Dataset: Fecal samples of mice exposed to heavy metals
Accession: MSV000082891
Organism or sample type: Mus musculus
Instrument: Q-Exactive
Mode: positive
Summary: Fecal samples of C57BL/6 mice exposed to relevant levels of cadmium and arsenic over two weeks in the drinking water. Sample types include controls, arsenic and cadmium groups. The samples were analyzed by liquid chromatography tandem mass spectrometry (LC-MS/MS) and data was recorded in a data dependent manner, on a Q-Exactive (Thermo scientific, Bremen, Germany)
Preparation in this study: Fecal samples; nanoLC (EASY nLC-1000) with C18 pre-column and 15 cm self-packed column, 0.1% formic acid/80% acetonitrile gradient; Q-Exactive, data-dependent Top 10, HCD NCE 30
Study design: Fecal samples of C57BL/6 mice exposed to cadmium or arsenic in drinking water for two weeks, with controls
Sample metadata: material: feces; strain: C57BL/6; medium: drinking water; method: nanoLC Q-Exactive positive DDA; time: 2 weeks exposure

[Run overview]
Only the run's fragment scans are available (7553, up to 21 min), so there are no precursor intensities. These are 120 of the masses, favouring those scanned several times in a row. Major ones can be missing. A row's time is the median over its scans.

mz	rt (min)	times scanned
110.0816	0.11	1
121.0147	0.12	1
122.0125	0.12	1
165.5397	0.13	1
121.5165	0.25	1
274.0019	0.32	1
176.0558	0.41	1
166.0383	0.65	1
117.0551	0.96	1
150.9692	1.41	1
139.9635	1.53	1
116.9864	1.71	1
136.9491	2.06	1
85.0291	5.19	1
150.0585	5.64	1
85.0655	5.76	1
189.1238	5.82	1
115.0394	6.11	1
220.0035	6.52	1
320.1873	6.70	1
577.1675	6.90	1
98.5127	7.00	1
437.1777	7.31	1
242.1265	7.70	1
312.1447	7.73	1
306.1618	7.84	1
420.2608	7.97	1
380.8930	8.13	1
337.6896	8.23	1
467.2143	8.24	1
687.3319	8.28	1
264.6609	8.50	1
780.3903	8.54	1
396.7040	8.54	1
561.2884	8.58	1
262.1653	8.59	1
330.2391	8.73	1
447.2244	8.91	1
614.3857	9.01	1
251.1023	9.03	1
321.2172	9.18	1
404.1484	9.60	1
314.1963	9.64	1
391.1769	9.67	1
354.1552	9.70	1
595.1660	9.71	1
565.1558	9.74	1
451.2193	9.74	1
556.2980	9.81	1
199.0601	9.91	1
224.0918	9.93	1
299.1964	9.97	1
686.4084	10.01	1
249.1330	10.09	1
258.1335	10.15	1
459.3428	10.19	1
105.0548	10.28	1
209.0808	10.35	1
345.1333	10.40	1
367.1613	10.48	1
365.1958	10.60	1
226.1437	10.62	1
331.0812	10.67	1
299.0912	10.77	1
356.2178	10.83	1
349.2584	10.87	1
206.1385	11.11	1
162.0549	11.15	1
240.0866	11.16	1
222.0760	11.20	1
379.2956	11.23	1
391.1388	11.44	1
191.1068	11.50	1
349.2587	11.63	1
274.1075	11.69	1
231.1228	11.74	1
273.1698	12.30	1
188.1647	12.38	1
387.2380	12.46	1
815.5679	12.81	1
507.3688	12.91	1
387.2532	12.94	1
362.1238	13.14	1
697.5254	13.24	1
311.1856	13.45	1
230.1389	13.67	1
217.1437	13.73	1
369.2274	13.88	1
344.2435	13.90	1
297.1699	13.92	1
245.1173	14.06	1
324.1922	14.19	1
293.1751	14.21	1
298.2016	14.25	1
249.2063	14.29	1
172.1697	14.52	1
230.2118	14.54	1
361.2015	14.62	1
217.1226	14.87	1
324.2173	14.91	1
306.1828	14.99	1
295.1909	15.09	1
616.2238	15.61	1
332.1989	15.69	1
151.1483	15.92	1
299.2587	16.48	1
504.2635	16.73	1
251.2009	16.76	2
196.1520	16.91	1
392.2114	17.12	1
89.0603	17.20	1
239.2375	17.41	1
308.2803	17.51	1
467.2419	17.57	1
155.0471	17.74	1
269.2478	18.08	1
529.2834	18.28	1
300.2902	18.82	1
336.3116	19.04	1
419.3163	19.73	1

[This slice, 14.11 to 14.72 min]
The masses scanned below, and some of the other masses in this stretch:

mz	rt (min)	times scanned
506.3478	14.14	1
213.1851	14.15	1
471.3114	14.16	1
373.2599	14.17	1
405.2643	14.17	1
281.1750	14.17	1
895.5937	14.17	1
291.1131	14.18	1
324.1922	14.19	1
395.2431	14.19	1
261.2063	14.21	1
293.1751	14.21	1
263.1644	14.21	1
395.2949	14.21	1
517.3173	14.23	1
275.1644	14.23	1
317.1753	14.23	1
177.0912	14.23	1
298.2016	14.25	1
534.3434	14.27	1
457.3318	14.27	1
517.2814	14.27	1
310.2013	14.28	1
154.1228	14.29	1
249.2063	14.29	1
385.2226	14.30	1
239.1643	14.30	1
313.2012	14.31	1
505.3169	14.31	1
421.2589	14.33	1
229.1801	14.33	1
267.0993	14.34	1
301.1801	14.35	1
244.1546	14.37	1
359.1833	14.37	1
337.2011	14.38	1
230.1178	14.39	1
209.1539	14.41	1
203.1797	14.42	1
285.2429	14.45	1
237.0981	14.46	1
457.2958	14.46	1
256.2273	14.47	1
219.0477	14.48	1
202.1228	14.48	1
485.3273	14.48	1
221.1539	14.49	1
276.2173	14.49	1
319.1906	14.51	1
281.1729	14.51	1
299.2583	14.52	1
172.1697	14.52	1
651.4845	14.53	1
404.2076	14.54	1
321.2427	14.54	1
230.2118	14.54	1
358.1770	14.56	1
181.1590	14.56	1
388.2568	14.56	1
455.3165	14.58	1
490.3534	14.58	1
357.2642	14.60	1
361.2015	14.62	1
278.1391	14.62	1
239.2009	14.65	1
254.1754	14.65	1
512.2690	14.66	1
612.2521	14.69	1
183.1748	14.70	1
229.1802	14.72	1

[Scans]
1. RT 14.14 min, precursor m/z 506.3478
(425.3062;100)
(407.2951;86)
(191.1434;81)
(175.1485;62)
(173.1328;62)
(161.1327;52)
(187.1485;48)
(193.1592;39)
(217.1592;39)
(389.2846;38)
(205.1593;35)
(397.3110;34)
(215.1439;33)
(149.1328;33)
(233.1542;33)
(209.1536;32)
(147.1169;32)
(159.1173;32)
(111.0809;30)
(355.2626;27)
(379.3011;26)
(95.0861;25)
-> Level 4: C29H48NO6+.
Peak formulas, by exact mass:
425.3062 = C28H41O3+
407.2951 = C28H39O2+
397.3110 = C27H41O2+
389.2846 = C28H37O+
379.3011 = C27H39O+
233.1542 = C15H21O2+
217.1592 = C15H21O+
215.1439 = C15H19O+
209.1536 = C13H21O2+
205.1593 = C14H21O+
193.1592 = C13H21O+
191.1434 = C13H19O+
187.1485 = C14H19+
175.1485 = C13H19+
173.1328 = C13H17+
161.1327 = C12H17+
159.1173 = C12H15+
149.1328 = C11H17+
147.1169 = C11H15+
111.0809 = C7H11O+
95.0861 = C7H11+

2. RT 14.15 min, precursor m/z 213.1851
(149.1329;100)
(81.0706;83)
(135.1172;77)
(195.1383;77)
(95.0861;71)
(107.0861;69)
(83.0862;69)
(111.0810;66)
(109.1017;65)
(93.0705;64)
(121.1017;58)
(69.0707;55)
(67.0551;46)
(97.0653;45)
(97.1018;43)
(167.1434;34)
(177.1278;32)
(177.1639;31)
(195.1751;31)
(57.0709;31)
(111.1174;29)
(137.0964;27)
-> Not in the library, but it fragments like 5-Dodecanolide (CCCCCCCC1CCCC(=O)O1) offset by +14.0157 = +CH2. Ion C13H25O2+, neutral C13H24O2. Most simply one more CH2 (methylated form or homolog), position undetermined. The formula is firmer than the structure.
Peak formulas, by exact mass:
195.1751 = C13H23O+
177.1639 = C13H21+
167.1434 = C11H19O+
149.1329 = C11H17+
135.1172 = C10H15+
111.1174 = C8H15+
111.0810 = C7H11O+
109.1017 = C8H13+
107.0861 = C8H11+
97.1018 = C7H13+
97.0653 = C6H9O+
95.0861 = C7H11+
93.0705 = C7H9+
83.0862 = C6H11+
81.0706 = C6H9+
69.0707 = C5H9+
67.0551 = C5H7+
57.0709 = C4H9+

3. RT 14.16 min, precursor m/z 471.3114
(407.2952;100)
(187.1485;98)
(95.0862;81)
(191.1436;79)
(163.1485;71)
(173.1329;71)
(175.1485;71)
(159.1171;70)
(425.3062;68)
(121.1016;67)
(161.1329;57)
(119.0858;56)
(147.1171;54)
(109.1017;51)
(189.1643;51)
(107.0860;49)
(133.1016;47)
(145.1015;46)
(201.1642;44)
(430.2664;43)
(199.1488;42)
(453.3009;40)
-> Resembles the [M+H-H2O]+ spectrum of Arjungenin (CC1(C)CCC2(C(=O)O)CCC3(C)C(=CCC4C5(C)CC(O)C(O)C(C)(CO)C5CCC43C)C2C1O, m/z 487.3418); the precursor differs by -CH4. That gives C29H43O5+. The link is tentative.
Peak formulas, by exact mass:
453.3009 = C29H41O4+
425.3062 = C28H41O3+
201.1642 = C15H21+
199.1488 = C15H19+
191.1436 = C13H19O+
189.1643 = C14H21+
187.1485 = C14H19+
175.1485 = C13H19+
173.1329 = C13H17+
163.1485 = C12H19+
161.1329 = C12H17+
159.1171 = C12H15+
147.1171 = C11H15+
145.1015 = C11H13+
133.1016 = C10H13+
121.1016 = C9H13+
119.0858 = C9H11+
109.1017 = C8H13+
107.0860 = C8H11+
95.0862 = C7H11+

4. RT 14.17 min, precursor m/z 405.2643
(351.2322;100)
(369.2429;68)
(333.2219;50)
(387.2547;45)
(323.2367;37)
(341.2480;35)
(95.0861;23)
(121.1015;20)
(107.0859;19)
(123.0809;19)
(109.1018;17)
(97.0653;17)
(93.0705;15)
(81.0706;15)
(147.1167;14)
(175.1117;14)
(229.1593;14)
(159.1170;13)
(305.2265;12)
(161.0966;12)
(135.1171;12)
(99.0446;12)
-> Level 3: related to the [M+H]+ ion of Dehydrocholic acid, CC(CCC(=O)O)C1CCC2C3C(=O)CC4CC(=O)CCC4(C)C3CC(=O)C12C, with +H2 (+2.0157 Da). That gives C24H36O5 ([M+H]+). The link is tentative.
Peak formulas, by exact mass:
387.2547 = C24H35O4+
369.2429 = C24H33O3+
351.2322 = C24H31O2+
341.2480 = C23H33O2+
333.2219 = C24H29O+
323.2367 = C23H31O+
305.2265 = C23H29+
229.1593 = C16H21O+
175.1117 = C12H15O+
161.0966 = C11H13O+
159.1170 = C12H15+
147.1167 = C11H15+
135.1171 = C10H15+
123.0809 = C8H11O+
121.1015 = C9H13+
109.1018 = C8H13+
107.0859 = C8H11+
95.0861 = C7H11+
93.0705 = C7H9+

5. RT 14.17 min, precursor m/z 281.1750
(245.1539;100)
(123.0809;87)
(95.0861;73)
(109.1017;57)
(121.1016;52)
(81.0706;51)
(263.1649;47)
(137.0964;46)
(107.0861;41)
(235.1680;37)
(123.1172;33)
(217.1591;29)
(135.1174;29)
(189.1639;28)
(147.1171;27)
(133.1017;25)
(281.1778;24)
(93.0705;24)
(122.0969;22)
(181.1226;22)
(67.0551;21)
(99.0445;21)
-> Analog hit: 5-hydroxyculmorin | CC1(C)C(O)CCC2(C)C3C(O)CC2(C)C(O)C31 | [M+H-H2O]+ | delta +43.9898 | +CO2. That gives C16H25O4+. Treat the relationship as a lead only.
Peak formulas, by exact mass:
281.1778 = C16H25O4+ precursor
263.1649 = C16H23O3+
245.1539 = C16H21O2+
181.1226 = C11H17O2+
147.1171 = C11H15+
137.0964 = C9H13O+
135.1174 = C10H15+
133.1017 = C10H13+
123.1172 = C9H15+
123.0809 = C8H11O+
121.1016 = C9H13+
109.1017 = C8H13+
107.0861 = C8H11+
95.0861 = C7H11+
93.0705 = C7H9+
81.0706 = C6H9+
67.0551 = C5H7+

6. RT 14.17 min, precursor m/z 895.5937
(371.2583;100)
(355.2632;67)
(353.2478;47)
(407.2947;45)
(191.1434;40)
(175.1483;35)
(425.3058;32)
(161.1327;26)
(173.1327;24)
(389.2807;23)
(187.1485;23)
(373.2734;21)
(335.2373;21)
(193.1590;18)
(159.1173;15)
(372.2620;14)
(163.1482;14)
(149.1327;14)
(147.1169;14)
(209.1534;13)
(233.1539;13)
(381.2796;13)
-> Low-mass fragments fit 173.1327 C13H17+, 163.1482 C12H19+, 161.1327 C12H17+, 159.1173 C12H15+, 149.1327 C11H17+, 147.1169 C11H15+. No formula scored well. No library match.

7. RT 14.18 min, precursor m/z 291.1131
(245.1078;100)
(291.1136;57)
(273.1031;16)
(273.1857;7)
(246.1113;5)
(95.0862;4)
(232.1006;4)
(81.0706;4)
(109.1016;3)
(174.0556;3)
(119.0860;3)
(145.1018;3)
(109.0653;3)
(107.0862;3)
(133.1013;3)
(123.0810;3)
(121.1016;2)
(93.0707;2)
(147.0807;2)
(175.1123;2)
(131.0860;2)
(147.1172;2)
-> C18H15N2O2+; most likely C18H14N2O2 as [M+H]+. No structure assigned.
Peak formulas, by exact mass:
291.1136 = C18H15N2O2+ precursor
273.1031 = C18H13N2O+
245.1078 = C17H13N2+

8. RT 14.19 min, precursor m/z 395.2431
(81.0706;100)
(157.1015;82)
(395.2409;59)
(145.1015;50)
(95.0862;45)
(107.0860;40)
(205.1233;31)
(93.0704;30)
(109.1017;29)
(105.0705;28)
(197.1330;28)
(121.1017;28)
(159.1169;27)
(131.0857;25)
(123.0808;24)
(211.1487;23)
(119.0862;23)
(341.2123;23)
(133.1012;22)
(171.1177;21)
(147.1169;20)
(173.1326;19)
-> C20H36NaO6+; most likely C20H36O6 as [M+Na]+. No structure assigned.
Peak formulas, by exact mass:
395.2409 = C20H36NaO6+ precursor
211.1487 = C16H19+
205.1233 = C13H17O2+
197.1330 = C15H17+
173.1326 = C13H17+
171.1177 = C13H15+
159.1169 = C12H15+
157.1015 = C12H13+
147.1169 = C11H15+
145.1015 = C11H13+
133.1012 = C10H13+
131.0857 = C10H11+
123.0808 = C8H11O+
121.1017 = C9H13+
119.0862 = C9H11+
109.1017 = C8H13+
107.0860 = C8H11+
105.0705 = C8H9+
95.0862 = C7H11+
93.0704 = C7H9+
81.0706 = C6H9+

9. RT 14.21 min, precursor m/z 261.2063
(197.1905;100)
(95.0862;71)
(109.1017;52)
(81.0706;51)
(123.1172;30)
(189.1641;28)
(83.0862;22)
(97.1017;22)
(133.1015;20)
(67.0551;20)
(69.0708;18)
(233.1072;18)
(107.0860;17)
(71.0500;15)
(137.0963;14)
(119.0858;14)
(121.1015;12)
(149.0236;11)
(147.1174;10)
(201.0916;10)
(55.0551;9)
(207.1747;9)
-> C14H29O4+; most likely C14H28O4 as [M+H]+. No structure assigned.
Peak formulas, by exact mass:
207.1747 = C14H23O+
197.1905 = C13H25O+
189.1641 = C14H21+
147.1174 = C11H15+
137.0963 = C9H13O+
133.1015 = C10H13+
123.1172 = C9H15+
121.1015 = C9H13+
119.0858 = C9H11+
109.1017 = C8H13+
107.0860 = C8H11+
97.1017 = C7H13+
95.0862 = C7H11+
83.0862 = C6H11+
81.0706 = C6H9+
71.0500 = C4H7O+
69.0708 = C5H9+
67.0551 = C5H7+
55.0551 = C4H7+
Possible structures for C14H28O4 [M+H]+ (probability):
2,14-dihydroxytetradecanoic acid, O=C(O)C(O)CCCCCCCCCCCCO (0.43)
other (0.57)

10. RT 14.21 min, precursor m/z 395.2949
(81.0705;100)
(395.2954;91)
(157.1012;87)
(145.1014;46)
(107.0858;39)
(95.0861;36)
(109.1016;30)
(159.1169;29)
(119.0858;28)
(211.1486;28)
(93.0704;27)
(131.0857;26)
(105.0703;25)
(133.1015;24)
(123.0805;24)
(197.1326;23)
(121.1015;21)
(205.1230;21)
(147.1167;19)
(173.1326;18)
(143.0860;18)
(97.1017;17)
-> Composition C27H39O2+; not identified further. Class: Steroids and steroid derivatives.
Peak formulas, by exact mass:
395.2954 = C27H39O2+ precursor
211.1486 = C16H19+
205.1230 = C13H17O2+
197.1326 = C15H17+
173.1326 = C13H17+
159.1169 = C12H15+
157.1012 = C12H13+
147.1167 = C11H15+
145.1014 = C11H13+
143.0860 = C11H11+
133.1015 = C10H13+
131.0857 = C10H11+
123.0805 = C8H11O+
121.1015 = C9H13+
119.0858 = C9H11+
109.1016 = C8H13+
107.0858 = C8H11+
105.0703 = C8H9+
97.1017 = C7H13+
95.0861 = C7H11+
93.0704 = C7H9+
81.0705 = C6H9+

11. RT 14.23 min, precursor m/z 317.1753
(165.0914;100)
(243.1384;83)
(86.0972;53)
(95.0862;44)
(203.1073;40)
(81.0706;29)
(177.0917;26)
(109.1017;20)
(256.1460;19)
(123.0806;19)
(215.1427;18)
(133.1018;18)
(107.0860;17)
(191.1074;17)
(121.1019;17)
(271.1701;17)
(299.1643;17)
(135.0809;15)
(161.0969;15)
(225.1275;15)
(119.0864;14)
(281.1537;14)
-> Neutral losses: CH2O2 to 271.1701. Low-mass fragments fit 133.1018 C10H13+, 121.1019 C9H13+, 119.0864 C9H11+, 109.1017 C8H13+, 107.0860 C8H11+, 95.0862 C7H11+, 86.0972 C5H12N+, 81.0706 C6H9+. No formula scored well. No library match.

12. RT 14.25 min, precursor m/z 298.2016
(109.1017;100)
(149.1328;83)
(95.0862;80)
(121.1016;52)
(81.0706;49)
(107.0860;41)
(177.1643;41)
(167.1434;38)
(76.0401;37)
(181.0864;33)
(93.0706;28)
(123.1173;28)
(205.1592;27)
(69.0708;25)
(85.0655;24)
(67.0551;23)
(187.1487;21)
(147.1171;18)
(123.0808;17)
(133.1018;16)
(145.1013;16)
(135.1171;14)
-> Composition C16H28NO4+; not identified further. Class: Carboxylic acids and derivatives.
Peak formulas, by exact mass:
205.1592 = C14H21O+
187.1487 = C14H19+
181.0864 = C10H13O3+
177.1643 = C13H21+
167.1434 = C11H19O+
149.1328 = C11H17+
147.1171 = C11H15+
145.1013 = C11H13+
135.1171 = C10H15+
133.1018 = C10H13+
123.1173 = C9H15+
123.0808 = C8H11O+
121.1016 = C9H13+
109.1017 = C8H13+
107.0860 = C8H11+
95.0862 = C7H11+
93.0706 = C7H9+
85.0655 = C5H9O+
81.0706 = C6H9+
76.0401 = C2H6NO2+
69.0708 = C5H9+
67.0551 = C5H7+

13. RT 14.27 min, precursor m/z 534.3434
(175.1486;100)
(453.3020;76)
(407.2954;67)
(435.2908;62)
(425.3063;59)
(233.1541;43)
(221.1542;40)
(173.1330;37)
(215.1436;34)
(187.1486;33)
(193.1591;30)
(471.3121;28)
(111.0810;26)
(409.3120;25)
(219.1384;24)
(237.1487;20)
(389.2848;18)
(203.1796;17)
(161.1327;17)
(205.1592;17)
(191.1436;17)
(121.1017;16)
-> C30H48NO7+; most likely C30H44O7 as [M+NH4]+. No structure assigned.
Peak formulas, by exact mass:
471.3121 = C29H43O5+
453.3020 = C29H41O4+
435.2908 = C29H39O3+
425.3063 = C28H41O3+
409.3120 = C28H41O2+
407.2954 = C28H39O2+
389.2848 = C28H37O+
237.1487 = C14H21O3+
233.1541 = C15H21O2+
221.1542 = C14H21O2+
219.1384 = C14H19O2+
215.1436 = C15H19O+
205.1592 = C14H21O+
203.1796 = C15H23+
193.1591 = C13H21O+
191.1436 = C13H19O+
187.1486 = C14H19+
175.1486 = C13H19+
173.1330 = C13H17+
161.1327 = C12H17+
121.1017 = C9H13+
111.0810 = C7H11O+

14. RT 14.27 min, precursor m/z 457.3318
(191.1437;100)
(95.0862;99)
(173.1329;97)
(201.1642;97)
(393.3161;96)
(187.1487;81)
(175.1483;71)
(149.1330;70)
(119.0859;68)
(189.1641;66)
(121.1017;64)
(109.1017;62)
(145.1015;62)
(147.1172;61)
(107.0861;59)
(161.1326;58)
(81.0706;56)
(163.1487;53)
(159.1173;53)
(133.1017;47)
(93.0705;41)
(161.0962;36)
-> Level 3: related to the [M+H]+ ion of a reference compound, CC(=CCCC(C)C1CCC2(C)C3=CCC4C(C)(C)C(=O)CCC4(C)C3CCC12C)C(=O)O, with +O -CH2 (+1.9793 Da). That gives C29H44O4 ([M+H]+). The formula is firmer than the structure.
Peak formulas, by exact mass:
201.1642 = C15H21+
191.1437 = C13H19O+
189.1641 = C14H21+
187.1487 = C14H19+
175.1483 = C13H19+
173.1329 = C13H17+
163.1487 = C12H19+
161.1326 = C12H17+
161.0962 = C11H13O+
159.1173 = C12H15+
149.1330 = C11H17+
147.1172 = C11H15+
145.1015 = C11H13+
133.1017 = C10H13+
121.1017 = C9H13+
119.0859 = C9H11+
109.1017 = C8H13+
107.0861 = C8H11+
95.0862 = C7H11+
93.0705 = C7H9+
81.0706 = C6H9+

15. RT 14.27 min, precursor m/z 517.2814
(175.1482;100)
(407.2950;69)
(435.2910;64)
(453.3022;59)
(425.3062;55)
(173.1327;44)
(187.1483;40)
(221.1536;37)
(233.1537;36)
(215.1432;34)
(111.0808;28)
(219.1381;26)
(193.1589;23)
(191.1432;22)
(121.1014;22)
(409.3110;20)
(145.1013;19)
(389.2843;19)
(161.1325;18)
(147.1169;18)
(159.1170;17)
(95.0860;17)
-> Tentative formulas, best first: C29H41O8+ 0.54. Top candidate: [M+H]+ of C29H40O8. Assuming C29H41O8+: assigned product ions: 233.1537 C15H21O2+, 221.1536 C14H21O2+, 219.1381 C14H19O2+, 215.1432 C15H19O+, 193.1589 C13H21O+, 191.1432 C13H19O+, 187.1483 C14H19+, 175.1482 C13H19+, 173.1327 C13H17+, 161.1325 C12H17+, 159.1170 C12H15+, 147.1169 C11H15+, 145.1013 C11H13+, 121.1014 C9H13+, 111.0808 C7H11O+, 95.0860 C7H11+. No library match.

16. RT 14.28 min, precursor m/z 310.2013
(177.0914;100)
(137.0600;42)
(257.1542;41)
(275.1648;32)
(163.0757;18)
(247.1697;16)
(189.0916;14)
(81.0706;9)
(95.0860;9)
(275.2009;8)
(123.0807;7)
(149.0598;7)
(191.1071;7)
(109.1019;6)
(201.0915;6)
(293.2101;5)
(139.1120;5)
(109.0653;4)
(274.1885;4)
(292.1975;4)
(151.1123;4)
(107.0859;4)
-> C17H28NO4+; most likely C17H24O4 as [M+NH4]+. No structure assigned.
Peak formulas, by exact mass:
275.1648 = C17H23O3+
257.1542 = C17H21O2+
247.1697 = C16H23O2+
191.1071 = C12H15O2+
177.0914 = C11H13O2+
163.0757 = C10H11O2+
151.1123 = C10H15O+
149.0598 = C9H9O2+
139.1120 = C9H15O+
137.0600 = C8H9O2+
123.0807 = C8H11O+
109.1019 = C8H13+
109.0653 = C7H9O+
95.0860 = C7H11+
81.0706 = C6H9+
Possible structures for C17H24O4 [M+NH4]+ (probability):
Cc1cc(O)cc2c1OC(C)(CCCC(C)C(=O)O)CC2 (0.28)
Cc1cc(O)cc2c1OC(C)(CCC=C(CO)CO)CC2 (0.06)
CCC(CC1(C)CCc2cc(O)c(C)c(C)c2O1)C(=O)O (0.05)
Cc1c(O)cc2c(c1C)OC(C)(CCCCC(=O)O)CC2 (0.03)
other (0.58)

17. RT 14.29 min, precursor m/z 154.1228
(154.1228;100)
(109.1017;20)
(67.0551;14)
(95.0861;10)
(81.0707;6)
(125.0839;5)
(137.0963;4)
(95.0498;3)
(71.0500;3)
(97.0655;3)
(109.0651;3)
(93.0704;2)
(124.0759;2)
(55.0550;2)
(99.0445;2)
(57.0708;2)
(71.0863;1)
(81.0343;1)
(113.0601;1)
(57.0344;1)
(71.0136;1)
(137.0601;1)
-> Composition C9H16NO+; not identified further.
Peak formulas, by exact mass:
154.1228 = C9H16NO+ precursor
137.0963 = C9H13O+
124.0759 = C7H10NO+
109.1017 = C8H13+
109.0651 = C7H9O+
97.0655 = C6H9O+
95.0861 = C7H11+
95.0498 = C6H7O+
93.0704 = C7H9+
81.0707 = C6H9+
81.0343 = C5H5O+
71.0863 = C5H11+
71.0500 = C4H7O+
67.0551 = C5H7+
57.0708 = C4H9+
57.0344 = C3H5O+
55.0550 = C4H7+

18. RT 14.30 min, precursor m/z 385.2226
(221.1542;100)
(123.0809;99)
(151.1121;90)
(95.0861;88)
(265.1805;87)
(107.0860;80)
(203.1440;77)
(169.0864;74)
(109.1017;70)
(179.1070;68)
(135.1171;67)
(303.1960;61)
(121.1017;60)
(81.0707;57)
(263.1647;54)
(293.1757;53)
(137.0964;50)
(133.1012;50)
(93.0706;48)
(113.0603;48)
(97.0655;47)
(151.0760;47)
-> Ion formula probably C20H33O7+.
Peak formulas, by exact mass:
303.1960 = C19H27O3+
293.1757 = C17H25O4+
265.1805 = C16H25O3+
263.1647 = C16H23O3+
221.1542 = C14H21O2+
203.1440 = C14H19O+
179.1070 = C11H15O2+
169.0864 = C9H13O3+
151.1121 = C10H15O+
151.0760 = C9H11O2+
137.0964 = C9H13O+
135.1171 = C10H15+
133.1012 = C10H13+
123.0809 = C8H11O+
121.1017 = C9H13+
113.0603 = C6H9O2+
109.1017 = C8H13+
107.0860 = C8H11+
97.0655 = C6H9O+
95.0861 = C7H11+
93.0706 = C7H9+
81.0707 = C6H9+

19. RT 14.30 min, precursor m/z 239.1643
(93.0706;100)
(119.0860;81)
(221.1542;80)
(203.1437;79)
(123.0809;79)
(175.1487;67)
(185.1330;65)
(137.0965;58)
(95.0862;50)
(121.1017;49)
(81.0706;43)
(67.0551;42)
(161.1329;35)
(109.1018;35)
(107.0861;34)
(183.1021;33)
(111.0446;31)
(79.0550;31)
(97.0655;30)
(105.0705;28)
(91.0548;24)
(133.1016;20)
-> Level 3: related to the [M+H-H2O]+ ion of 5-hydroxyculmorin, CC1(C)C(O)CCC2(C)C3C(O)CC2(C)C(O)C31, with +O -CH2 (+1.9793 Da). That gives C14H23O3+. The formula is firmer than the structure.
Peak formulas, by exact mass:
221.1542 = C14H21O2+
203.1437 = C14H19O+
175.1487 = C13H19+
161.1329 = C12H17+
137.0965 = C9H13O+
133.1016 = C10H13+
123.0809 = C8H11O+
121.1017 = C9H13+
119.0860 = C9H11+
111.0446 = C6H7O2+
109.1018 = C8H13+
107.0861 = C8H11+
105.0705 = C8H9+
97.0655 = C6H9O+
95.0862 = C7H11+
93.0706 = C7H9+
91.0548 = C7H7+
81.0706 = C6H9+
79.0550 = C6H7+
67.0551 = C5H7+

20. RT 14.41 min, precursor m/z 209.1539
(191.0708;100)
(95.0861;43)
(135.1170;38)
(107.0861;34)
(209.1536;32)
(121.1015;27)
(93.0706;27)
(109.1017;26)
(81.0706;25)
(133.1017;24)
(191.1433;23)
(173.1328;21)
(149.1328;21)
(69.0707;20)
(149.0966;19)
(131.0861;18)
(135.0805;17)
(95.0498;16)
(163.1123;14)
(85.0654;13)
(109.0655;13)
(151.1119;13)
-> Composition C13H21O2+; not identified further.
Peak formulas, by exact mass:
209.1536 = C13H21O2+ precursor
191.1433 = C13H19O+
173.1328 = C13H17+
163.1123 = C11H15O+
151.1119 = C10H15O+
149.1328 = C11H17+
149.0966 = C10H13O+
135.1170 = C10H15+
135.0805 = C9H11O+
133.1017 = C10H13+
131.0861 = C10H11+
121.1015 = C9H13+
109.1017 = C8H13+
109.0655 = C7H9O+
107.0861 = C8H11+
95.0861 = C7H11+
95.0498 = C6H7O+
93.0706 = C7H9+
85.0654 = C5H9O+
81.0706 = C6H9+
69.0707 = C5H9+

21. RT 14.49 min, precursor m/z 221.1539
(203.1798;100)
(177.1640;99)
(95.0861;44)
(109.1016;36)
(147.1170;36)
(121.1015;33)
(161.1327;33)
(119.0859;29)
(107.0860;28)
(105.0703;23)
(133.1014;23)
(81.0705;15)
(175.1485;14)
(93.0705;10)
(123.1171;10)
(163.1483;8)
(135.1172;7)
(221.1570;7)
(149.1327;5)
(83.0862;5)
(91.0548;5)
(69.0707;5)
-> Composition C14H21O2+; not identified further.
Peak formulas, by exact mass:
221.1570 = C14H21O2+ precursor
177.1640 = C13H21+
175.1485 = C13H19+
163.1483 = C12H19+
161.1327 = C12H17+
149.1327 = C11H17+
147.1170 = C11H15+
135.1172 = C10H15+
133.1014 = C10H13+
123.1171 = C9H15+
121.1015 = C9H13+
119.0859 = C9H11+
109.1016 = C8H13+
107.0860 = C8H11+
105.0703 = C8H9+
95.0861 = C7H11+
93.0705 = C7H9+
91.0548 = C7H7+
83.0862 = C6H11+
81.0705 = C6H9+
69.0707 = C5H9+

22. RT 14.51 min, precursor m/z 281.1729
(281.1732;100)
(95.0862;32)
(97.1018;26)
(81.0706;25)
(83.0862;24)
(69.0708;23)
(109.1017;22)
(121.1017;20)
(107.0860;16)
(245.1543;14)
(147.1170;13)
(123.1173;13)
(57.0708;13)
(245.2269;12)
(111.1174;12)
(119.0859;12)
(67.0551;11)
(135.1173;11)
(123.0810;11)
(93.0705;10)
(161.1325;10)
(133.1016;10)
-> Ion formula probably C14H26NaO4+.
Peak formulas, by exact mass:
281.1732 = C14H26NaO4+ precursor
161.1325 = C12H17+
147.1170 = C11H15+
135.1173 = C10H15+
133.1016 = C10H13+
123.1173 = C9H15+
123.0810 = C8H11O+
121.1017 = C9H13+
119.0859 = C9H11+
111.1174 = C8H15+
109.1017 = C8H13+
107.0860 = C8H11+
97.1018 = C7H13+
95.0862 = C7H11+
93.0705 = C7H9+
83.0862 = C6H11+
81.0706 = C6H9+
69.0708 = C5H9+
67.0551 = C5H7+
57.0708 = C4H9+

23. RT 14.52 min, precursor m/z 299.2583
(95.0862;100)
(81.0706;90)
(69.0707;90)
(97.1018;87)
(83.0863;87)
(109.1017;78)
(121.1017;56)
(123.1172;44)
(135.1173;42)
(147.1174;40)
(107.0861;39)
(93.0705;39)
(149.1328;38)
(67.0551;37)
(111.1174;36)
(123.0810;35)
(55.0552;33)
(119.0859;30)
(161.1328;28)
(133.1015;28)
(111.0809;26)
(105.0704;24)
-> Composition C18H35O3+; not identified further.
Peak formulas, by exact mass:
161.1328 = C12H17+
149.1328 = C11H17+
147.1174 = C11H15+
135.1173 = C10H15+
133.1015 = C10H13+
123.1172 = C9H15+
123.0810 = C8H11O+
121.1017 = C9H13+
119.0859 = C9H11+
111.1174 = C8H15+
111.0809 = C7H11O+
109.1017 = C8H13+
107.0861 = C8H11+
105.0704 = C8H9+
97.1018 = C7H13+
95.0862 = C7H11+
93.0705 = C7H9+
83.0863 = C6H11+
81.0706 = C6H9+
69.0707 = C5H9+
67.0551 = C5H7+
55.0552 = C4H7+

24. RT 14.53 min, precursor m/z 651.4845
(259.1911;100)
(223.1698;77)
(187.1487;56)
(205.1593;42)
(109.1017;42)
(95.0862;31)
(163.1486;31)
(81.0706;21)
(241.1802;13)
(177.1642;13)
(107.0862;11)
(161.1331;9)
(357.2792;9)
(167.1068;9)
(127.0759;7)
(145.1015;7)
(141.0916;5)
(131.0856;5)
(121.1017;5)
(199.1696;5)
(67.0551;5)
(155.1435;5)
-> Tentative formulas, best first: C38H67O8+ 0.85. Top candidate: [M+H]+ of C38H66O8. Assuming C38H67O8+: peaks explained: 357.2792 C24H37O2+, 259.1911 C14H27O4+, 241.1802 C14H25O3+, 223.1698 C14H23O2+, 205.1593 C14H21O+, 199.1696 C12H23O2+, 187.1487 C14H19+, 177.1642 C13H21+, 167.1068 C10H15O2+, 163.1486 C12H19+, 161.1331 C12H17+, 155.1435 C10H19O+, 145.1015 C11H13+, 141.0916 C8H13O2+, 131.0856 C10H11+, 127.0759 C7H11O2+, 121.1017 C9H13+, 109.1017 C8H13+, 107.0862 C8H11+, 95.0862 C7H11+, 81.0706 C6H9+, 67.0551 C5H7+. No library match.

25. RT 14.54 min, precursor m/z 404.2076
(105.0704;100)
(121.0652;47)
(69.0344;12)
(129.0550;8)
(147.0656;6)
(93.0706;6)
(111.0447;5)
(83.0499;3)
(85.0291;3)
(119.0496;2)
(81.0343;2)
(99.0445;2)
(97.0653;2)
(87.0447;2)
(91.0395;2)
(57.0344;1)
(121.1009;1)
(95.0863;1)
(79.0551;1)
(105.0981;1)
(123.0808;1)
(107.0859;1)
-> C22H30NO6+; most likely C22H26O6 as [M+NH4]+. No structure assigned.
Peak formulas, by exact mass:
147.0656 = C6H11O4+
129.0550 = C6H9O3+
121.0652 = C8H9O+
111.0447 = C6H7O2+
105.0704 = C8H9+
93.0706 = C7H9+
69.0344 = C4H5O+
Possible structures for C22H26O6 [M+NH4]+ (probability):
Cc1ccc(C2OC3COC(c4ccc(C)cc4)OC3C(C(O)CO)O2)cc1 (0.47)
Cc1ccc(C2OCC(C(O)C(O)C3COC(c4ccc(C)cc4)O3)O2)cc1 (0.09)
Cc1ccccc1C1OC2COC(c3ccccc3C)OC2C(C(O)CO)O1 (0.04)
Cc1ccc(C2OCC(C3OC(c4ccc(C)cc4)OC3C(O)CO)O2)cc1 (0.03)
other (0.37)

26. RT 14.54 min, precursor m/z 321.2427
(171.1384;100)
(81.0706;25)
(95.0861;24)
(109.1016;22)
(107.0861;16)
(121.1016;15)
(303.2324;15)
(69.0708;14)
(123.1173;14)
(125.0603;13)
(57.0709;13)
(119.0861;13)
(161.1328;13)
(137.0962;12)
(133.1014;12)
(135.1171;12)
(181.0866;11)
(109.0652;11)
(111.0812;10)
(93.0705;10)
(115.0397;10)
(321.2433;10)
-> Composition C20H33O3+; not identified further.
Peak formulas, by exact mass:
321.2433 = C20H33O3+ precursor
303.2324 = C20H31O2+
181.0866 = C10H13O3+
171.1384 = C10H19O2+
161.1328 = C12H17+
137.0962 = C9H13O+
135.1171 = C10H15+
133.1014 = C10H13+
125.0603 = C7H9O2+
123.1173 = C9H15+
121.1016 = C9H13+
119.0861 = C9H11+
115.0397 = C5H7O3+
111.0812 = C7H11O+
109.1016 = C8H13+
109.0652 = C7H9O+
107.0861 = C8H11+
95.0861 = C7H11+
93.0705 = C7H9+
81.0706 = C6H9+
69.0708 = C5H9+
57.0709 = C4H9+

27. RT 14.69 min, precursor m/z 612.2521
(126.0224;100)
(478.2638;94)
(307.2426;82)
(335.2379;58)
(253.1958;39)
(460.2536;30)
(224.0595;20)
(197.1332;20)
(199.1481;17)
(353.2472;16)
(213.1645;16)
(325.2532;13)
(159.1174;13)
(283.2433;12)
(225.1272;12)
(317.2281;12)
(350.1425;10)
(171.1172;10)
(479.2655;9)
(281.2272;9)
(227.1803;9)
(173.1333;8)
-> C26H46NO11S2+; most likely C26H45NO11S2 as [M+H]+. No structure assigned. Class: Steroids and steroid derivatives.
Peak formulas, by exact mass:
335.2379 = C24H31O+
325.2532 = C23H33O+
317.2281 = C24H29+
307.2426 = C23H31+
283.2433 = C21H31+
281.2272 = C21H29+
253.1958 = C19H25+
227.1803 = C17H23+
224.0595 = C7H14NO5S+
213.1645 = C16H21+
199.1481 = C15H19+
197.1332 = C15H17+
173.1333 = C13H17+
171.1172 = C13H15+
159.1174 = C12H15+
126.0224 = C2H8NO3S+

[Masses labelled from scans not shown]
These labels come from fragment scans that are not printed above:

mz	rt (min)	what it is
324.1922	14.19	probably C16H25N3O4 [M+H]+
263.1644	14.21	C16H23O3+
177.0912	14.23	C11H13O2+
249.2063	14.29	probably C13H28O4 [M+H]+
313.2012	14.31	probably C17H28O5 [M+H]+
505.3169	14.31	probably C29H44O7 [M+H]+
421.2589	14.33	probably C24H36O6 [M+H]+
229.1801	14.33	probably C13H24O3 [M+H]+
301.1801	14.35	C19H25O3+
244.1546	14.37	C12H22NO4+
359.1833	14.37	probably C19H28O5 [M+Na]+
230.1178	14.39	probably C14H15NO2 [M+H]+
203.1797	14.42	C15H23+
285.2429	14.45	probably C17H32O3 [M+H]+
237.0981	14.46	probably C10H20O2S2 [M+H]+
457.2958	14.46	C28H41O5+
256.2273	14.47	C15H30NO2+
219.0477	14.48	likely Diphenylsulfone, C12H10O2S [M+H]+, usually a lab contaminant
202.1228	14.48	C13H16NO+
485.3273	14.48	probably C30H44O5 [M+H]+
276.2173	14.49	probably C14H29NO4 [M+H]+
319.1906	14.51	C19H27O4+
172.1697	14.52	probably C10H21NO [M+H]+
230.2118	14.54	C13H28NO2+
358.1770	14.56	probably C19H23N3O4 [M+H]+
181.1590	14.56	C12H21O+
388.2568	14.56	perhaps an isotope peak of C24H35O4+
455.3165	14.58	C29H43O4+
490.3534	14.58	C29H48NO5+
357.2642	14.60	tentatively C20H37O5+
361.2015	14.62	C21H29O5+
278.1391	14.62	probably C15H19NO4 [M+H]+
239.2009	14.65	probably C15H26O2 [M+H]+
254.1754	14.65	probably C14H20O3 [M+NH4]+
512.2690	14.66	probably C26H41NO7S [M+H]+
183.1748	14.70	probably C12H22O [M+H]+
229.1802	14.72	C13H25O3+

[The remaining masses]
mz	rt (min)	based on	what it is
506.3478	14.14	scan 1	C29H48NO6+
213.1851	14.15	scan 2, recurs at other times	C13H25O2+ (perhaps background, or a peak's tail)
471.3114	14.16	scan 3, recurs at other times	C29H43O5+ (perhaps background, or a peak's tail)
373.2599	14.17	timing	probably [M+H]+ of the molecule that gives 395.2431 (C20H36O6)
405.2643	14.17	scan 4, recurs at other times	probably C24H36O5 [M+H]+ (perhaps background, or a peak's tail)
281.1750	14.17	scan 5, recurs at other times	C16H25O4+ (perhaps background, or a peak's tail)
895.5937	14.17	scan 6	unlabelled
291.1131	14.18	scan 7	probably C18H14N2O2 [M+H]+
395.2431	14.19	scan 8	probably C20H36O6 [M+Na]+
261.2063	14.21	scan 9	probably C14H28O4 [M+H]+
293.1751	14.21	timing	probably [M+H]+ of the molecule that gives 310.2013 (C17H24O4)
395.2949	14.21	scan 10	C27H39O2+
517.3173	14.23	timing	probably [M+H]+ of the molecule that gives 534.3434 (C30H44O7)
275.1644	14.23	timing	probably [M+H-H2O]+ of the molecule that gives 310.2013 (C17H24O4)
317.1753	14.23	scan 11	unlabelled
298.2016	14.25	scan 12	C16H28NO4+
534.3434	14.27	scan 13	probably C30H44O7 [M+NH4]+
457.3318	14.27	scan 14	probably C29H44O4 [M+H]+
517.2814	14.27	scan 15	unlabelled
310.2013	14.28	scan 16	probably C17H24O4 [M+NH4]+
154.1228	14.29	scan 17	C9H16NO+
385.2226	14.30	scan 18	tentatively C20H33O7+
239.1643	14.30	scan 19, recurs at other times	C14H23O3+ (perhaps background, or a peak's tail)
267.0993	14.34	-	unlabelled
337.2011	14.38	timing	probably [M+H]+ of the molecule that gives 359.1833 (C19H28O5)
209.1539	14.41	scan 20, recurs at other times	C13H21O2+ (perhaps background, or a peak's tail)
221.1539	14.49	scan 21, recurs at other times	C14H21O2+ (perhaps background, or a peak's tail)
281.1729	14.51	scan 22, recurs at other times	tentatively C14H26NaO4+ (perhaps background, or a peak's tail)
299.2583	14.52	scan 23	C18H35O3+
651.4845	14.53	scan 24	unlabelled
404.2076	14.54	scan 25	probably C22H26O6 [M+NH4]+
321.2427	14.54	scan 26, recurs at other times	C20H33O3+ (perhaps background, or a peak's tail)
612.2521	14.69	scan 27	probably C26H45NO11S2 [M+H]+

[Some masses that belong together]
- At 14.19 min, 2 masses probably come from one molecule, C20H36O6: 395.2431 [M+Na]+ and 373.2599 [M+H]+.
- At 14.27 min, 2 masses probably come from one molecule, C30H44O7: 534.3434 [M+NH4]+ and 517.3173 [M+H]+.
- At 14.28 min, 3 masses probably come from one molecule, C17H24O4: 310.2013 [M+NH4]+, 293.1751 [M+H]+ and 275.1644 [M+H-H2O]+.
- At 14.37 min, 2 masses probably come from one molecule, C19H28O5: 359.1833 [M+Na]+ and 337.2011 [M+H]+.